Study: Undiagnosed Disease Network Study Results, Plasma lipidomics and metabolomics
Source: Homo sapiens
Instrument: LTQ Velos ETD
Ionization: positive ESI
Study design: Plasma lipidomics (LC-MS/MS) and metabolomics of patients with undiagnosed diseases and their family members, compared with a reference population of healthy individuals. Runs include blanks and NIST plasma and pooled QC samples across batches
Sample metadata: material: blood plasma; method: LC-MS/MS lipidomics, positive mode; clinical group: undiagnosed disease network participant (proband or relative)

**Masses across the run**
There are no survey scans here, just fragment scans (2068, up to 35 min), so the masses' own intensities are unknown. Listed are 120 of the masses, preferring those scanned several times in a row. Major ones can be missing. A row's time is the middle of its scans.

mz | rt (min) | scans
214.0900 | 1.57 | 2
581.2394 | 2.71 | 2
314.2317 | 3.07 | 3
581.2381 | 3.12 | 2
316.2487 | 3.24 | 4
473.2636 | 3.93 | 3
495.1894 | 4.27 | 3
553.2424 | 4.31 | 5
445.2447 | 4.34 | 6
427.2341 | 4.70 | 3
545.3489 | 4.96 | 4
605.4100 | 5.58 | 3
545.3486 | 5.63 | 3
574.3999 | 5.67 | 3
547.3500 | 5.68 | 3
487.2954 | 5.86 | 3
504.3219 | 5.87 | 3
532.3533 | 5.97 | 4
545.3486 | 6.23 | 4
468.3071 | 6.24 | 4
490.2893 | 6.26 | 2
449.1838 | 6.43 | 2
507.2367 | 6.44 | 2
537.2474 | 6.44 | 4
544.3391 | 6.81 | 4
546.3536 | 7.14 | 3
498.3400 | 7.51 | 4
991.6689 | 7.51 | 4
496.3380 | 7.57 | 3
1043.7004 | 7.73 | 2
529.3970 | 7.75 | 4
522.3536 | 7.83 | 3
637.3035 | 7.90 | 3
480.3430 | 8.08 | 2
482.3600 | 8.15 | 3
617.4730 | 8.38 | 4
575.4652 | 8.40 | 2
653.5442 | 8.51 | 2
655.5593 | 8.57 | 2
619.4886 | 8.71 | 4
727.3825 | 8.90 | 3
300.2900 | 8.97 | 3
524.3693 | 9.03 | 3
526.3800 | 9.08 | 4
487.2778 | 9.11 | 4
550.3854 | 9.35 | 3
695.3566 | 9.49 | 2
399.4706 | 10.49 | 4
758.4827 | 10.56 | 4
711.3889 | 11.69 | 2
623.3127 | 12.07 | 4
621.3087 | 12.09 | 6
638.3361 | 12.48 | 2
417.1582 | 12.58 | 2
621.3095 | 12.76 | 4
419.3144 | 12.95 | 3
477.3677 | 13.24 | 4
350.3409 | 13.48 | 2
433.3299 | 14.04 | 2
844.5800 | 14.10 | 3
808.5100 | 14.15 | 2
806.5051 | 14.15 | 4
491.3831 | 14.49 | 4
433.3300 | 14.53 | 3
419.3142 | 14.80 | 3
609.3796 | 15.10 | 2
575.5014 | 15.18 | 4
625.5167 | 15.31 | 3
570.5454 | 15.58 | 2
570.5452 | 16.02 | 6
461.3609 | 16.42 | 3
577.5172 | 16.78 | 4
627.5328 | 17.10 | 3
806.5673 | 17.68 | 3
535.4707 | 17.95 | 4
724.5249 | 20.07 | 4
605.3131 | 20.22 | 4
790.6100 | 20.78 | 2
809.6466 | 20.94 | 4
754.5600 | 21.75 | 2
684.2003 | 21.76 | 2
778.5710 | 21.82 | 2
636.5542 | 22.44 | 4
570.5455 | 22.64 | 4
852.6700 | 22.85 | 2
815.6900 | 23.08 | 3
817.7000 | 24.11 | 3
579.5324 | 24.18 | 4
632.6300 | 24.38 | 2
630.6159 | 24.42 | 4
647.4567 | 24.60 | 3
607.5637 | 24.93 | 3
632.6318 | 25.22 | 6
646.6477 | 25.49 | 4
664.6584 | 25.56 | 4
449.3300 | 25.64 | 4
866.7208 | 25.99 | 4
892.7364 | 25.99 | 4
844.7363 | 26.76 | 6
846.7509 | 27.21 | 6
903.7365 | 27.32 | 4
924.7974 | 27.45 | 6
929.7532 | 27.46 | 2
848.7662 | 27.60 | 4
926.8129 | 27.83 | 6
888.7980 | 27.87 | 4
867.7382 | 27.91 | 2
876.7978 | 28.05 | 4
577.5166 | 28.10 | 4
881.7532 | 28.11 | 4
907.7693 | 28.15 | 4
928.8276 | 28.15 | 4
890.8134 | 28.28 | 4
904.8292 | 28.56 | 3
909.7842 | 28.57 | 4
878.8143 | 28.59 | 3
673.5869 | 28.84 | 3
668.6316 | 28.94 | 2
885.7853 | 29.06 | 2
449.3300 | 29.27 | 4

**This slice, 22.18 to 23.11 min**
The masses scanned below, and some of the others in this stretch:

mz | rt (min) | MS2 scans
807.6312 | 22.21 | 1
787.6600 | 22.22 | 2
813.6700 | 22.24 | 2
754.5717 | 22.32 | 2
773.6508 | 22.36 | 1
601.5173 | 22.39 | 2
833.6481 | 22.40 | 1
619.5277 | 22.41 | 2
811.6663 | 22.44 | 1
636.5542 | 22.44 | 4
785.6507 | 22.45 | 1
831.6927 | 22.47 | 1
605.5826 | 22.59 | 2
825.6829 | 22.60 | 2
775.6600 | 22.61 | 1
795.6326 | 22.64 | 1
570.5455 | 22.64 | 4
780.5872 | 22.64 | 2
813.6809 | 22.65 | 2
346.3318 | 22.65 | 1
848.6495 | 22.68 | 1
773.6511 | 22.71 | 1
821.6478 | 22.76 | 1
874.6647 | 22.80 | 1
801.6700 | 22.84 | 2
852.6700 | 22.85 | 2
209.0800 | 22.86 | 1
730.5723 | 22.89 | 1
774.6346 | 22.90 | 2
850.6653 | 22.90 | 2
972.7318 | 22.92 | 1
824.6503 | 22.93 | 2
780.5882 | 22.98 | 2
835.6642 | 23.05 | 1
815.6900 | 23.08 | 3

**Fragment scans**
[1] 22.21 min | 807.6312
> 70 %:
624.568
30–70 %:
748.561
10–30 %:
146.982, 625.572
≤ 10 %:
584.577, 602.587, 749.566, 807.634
A weak lead: SM 40:2;O2, C45H89N2O6P, [M+Na]+. Confidence 0.51.

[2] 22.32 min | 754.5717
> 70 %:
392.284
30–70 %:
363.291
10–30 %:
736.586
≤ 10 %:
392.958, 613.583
Composition C43H81NO7P+; not identified further. Confidence 0.99. Likely class: Glycerophospholipids.

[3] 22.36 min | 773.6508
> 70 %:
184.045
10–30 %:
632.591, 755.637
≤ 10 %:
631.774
Composition C44H90N2O6P+; not identified further. This scan alone may not settle the call.

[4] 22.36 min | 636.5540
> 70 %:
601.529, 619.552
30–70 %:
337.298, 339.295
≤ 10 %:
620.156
Ion formula probably C39H74NO5+.

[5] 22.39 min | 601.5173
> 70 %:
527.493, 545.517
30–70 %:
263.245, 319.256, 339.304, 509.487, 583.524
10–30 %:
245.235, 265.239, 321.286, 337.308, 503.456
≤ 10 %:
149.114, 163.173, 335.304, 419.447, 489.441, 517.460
Ion formula probably C39H69O4+. This scan alone may not settle the call. Some main peaks are unassigned, so the spectrum may be mixed.

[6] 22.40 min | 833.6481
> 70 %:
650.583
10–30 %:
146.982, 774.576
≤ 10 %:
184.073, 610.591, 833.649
Assigned product ions: 774.576 C44H82NNaO6P+, 146.982 C2H5NaO4P+. Likely formula C47H91N2O6P ([M+Na]+, ion C47H91N2NaO6P+). Confidence 0.98. Likely class: Sphingolipids.

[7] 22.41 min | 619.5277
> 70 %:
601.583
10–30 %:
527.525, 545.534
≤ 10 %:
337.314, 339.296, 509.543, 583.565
Likely inorganic or metal-containing ion. Confidence 0.80.

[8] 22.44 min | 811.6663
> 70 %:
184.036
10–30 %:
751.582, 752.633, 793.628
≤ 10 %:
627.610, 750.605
Appears at about the same time as scan 6, and together they fit one molecule, C47H91N2O6P, as [M+Na]+ there and [M+H]+ here. Probably SM 42:3;O2, C47H91N2O6P, as [M+H]+. This scan alone may not settle the call. Confidence 0.76.

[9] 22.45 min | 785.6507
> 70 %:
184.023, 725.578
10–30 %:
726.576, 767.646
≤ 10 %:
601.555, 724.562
Ion formula probably C45H90N2O6P+. This scan alone may not settle the call.

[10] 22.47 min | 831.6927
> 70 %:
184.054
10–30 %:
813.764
Ion formula probably C47H96N2O7P+. This scan alone may not settle the call. Some main peaks are unassigned, so the spectrum may be mixed.

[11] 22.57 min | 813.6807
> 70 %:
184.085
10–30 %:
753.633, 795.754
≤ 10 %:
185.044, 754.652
Probably SM 42:2;O2, C47H93N2O6P, as [M+H]+. This scan alone may not settle the call. Confidence 0.74.

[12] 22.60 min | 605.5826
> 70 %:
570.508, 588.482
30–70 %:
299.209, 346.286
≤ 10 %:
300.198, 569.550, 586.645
Likely inorganic or metal-containing ion. This scan alone may not settle the call. Confidence 0.78.

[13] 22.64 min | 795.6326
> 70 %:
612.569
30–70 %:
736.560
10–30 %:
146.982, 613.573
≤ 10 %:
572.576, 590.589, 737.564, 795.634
Assigned product ions: 736.560 C41H80NNaO6P+, 146.982 C2H5NaO4P+. Likely formula C44H89N2O6P ([M+Na]+, ion C44H89N2NaO6P+). Confidence 0.78. Likely class: Sphingolipids.

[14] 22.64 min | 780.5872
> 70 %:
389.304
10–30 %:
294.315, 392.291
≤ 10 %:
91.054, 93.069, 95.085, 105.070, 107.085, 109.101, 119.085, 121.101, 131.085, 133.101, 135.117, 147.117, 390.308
Composition C45H83NO7P+; not identified further. Confidence 1.00. Likely class: Glycerophospholipids.

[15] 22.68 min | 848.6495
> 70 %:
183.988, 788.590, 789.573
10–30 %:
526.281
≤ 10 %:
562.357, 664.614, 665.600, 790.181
Ion formula probably C50H91NO7P+. This scan alone may not settle the call.

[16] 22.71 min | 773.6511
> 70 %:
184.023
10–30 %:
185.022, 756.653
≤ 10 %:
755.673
Elutes with scan 13, and the two masses fit one molecule, C44H89N2O6P, as [M+Na]+ there and [M+H]+ here. So this ion is probably C44H90N2O6P+.

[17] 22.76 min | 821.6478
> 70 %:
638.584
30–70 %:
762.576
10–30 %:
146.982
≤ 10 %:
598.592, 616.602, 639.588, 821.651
Likely formula C46H91N2O6P ([M+Na]+, ion C46H91N2NaO6P+). Confidence 0.99. Likely class: Sphingolipids.

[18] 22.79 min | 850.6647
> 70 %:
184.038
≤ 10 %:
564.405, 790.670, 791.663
Ion formula probably C50H93NO7P+.

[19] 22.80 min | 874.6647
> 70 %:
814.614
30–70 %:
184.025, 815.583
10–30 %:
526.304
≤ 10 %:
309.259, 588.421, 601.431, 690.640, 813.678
Composition C52H93NO7P+; not identified further. This scan alone may not settle the call.

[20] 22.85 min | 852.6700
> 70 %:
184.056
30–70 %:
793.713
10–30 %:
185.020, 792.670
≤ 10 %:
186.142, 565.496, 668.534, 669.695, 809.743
Ion formula probably C50H93NO7P+. What was isolated is the M+2 isotope of that ion.

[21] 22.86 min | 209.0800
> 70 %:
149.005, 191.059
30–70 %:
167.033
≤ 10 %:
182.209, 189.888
Composition C11H13O4+; not identified further. This scan alone may not settle the call. Some main peaks are unassigned, so the spectrum may be mixed.

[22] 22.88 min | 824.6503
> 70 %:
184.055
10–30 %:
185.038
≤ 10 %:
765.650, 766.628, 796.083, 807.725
Ion formula probably C48H91NO7P+. This scan alone may not settle the call. Some main peaks are unassigned, so the spectrum may be mixed.

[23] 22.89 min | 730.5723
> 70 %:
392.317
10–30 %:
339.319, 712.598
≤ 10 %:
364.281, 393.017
Composition C41H81NO7P+; not identified further. This scan alone may not settle the call.

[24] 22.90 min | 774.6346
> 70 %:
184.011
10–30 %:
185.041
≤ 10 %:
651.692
Ion formula probably C44H89NO7P+. This scan alone may not settle the call. Some main peaks are unassigned, so the spectrum may be mixed.

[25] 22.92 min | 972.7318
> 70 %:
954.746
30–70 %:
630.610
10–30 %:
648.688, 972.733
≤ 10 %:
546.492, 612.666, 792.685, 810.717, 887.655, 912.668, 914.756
Ion formula probably C54H102NO13+. Some main peaks are unassigned, so the spectrum may be mixed.

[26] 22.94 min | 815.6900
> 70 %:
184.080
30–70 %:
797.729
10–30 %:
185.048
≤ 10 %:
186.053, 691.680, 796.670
Ion formula probably C47H94N2O6P+. What was isolated is the M+2 isotope of that ion.

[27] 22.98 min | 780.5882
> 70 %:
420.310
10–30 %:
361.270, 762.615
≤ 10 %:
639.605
Ion formula probably C45H83NO7P+. Confidence 0.82. Likely class: Glycerophospholipids. This scan alone may not settle the call.

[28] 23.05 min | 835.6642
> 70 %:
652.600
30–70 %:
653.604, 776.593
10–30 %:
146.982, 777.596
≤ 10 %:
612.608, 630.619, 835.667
Peaks explained: 776.593 C44H84NNaO6P+, 146.982 C2H5NaO4P+. Likely formula C47H93N2O6P ([M+Na]+, ion C47H93N2NaO6P+). Confidence 0.94. Likely class: Sphingolipids.

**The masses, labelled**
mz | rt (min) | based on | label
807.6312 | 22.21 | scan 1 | tentatively SM 40:2;O2, C45H89N2O6P [M+Na]+
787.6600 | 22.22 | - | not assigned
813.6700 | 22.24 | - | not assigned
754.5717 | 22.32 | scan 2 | C43H81NO7P+
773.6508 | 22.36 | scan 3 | probably C44H90N2O6P+
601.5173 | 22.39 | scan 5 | tentatively C39H69O4+ (the spectrum may be mixed)
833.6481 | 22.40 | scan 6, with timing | probably [M+Na]+ of the molecule that gives 811.6663 (likely SM 42:3;O2)
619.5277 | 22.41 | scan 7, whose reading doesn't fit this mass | not assigned
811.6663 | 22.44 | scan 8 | likely SM 42:3;O2, C47H91N2O6P [M+H]+
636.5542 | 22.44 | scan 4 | tentatively C39H74NO5+
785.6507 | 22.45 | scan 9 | tentatively C45H90N2O6P+
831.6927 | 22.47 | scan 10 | tentatively C47H96N2O7P+ (the spectrum may be mixed)
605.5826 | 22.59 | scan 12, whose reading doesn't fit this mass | not assigned
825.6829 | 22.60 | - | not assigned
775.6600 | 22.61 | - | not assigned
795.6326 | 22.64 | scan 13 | probably C44H89N2O6P [M+Na]+
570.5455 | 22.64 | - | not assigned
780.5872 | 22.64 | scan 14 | C45H83NO7P+
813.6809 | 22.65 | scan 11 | likely SM 42:2;O2, C47H93N2O6P [M+H]+
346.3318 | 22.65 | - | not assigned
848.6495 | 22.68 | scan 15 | tentatively C50H91NO7P+
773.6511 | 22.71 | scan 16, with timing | probably [M+H]+ of the molecule that gives 795.6326 (C44H89N2O6P)
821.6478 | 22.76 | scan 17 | probably C46H91N2O6P [M+Na]+
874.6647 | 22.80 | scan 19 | probably C52H93NO7P+
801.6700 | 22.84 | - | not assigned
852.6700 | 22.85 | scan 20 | perhaps an isotope peak of C50H93NO7P+
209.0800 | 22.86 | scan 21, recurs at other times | probably C11H13O4+ (the spectrum may be mixed) (perhaps background, or a peak's tail)
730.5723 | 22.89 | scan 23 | probably C41H81NO7P+
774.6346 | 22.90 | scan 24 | tentatively C44H89NO7P+ (the spectrum may be mixed)
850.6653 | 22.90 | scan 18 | tentatively C50H93NO7P+
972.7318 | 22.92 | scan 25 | tentatively C54H102NO13+ (the spectrum may be mixed)
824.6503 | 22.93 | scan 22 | tentatively C48H91NO7P+ (the spectrum may be mixed)
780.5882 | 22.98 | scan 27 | tentatively C45H83NO7P+
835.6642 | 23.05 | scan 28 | probably C47H93N2O6P [M+Na]+
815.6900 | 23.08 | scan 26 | perhaps an isotope peak of C47H94N2O6P+

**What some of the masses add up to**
- At 22.44 min, 2 masses probably come from one molecule, likely SM 42:3;O2 (C47H91N2O6P): 811.6663 [M+H]+ and 833.6481 [M+Na]+.
- At 22.64 min, 2 masses probably come from one molecule, C44H89N2O6P: 795.6326 [M+Na]+ and 773.6511 [M+H]+.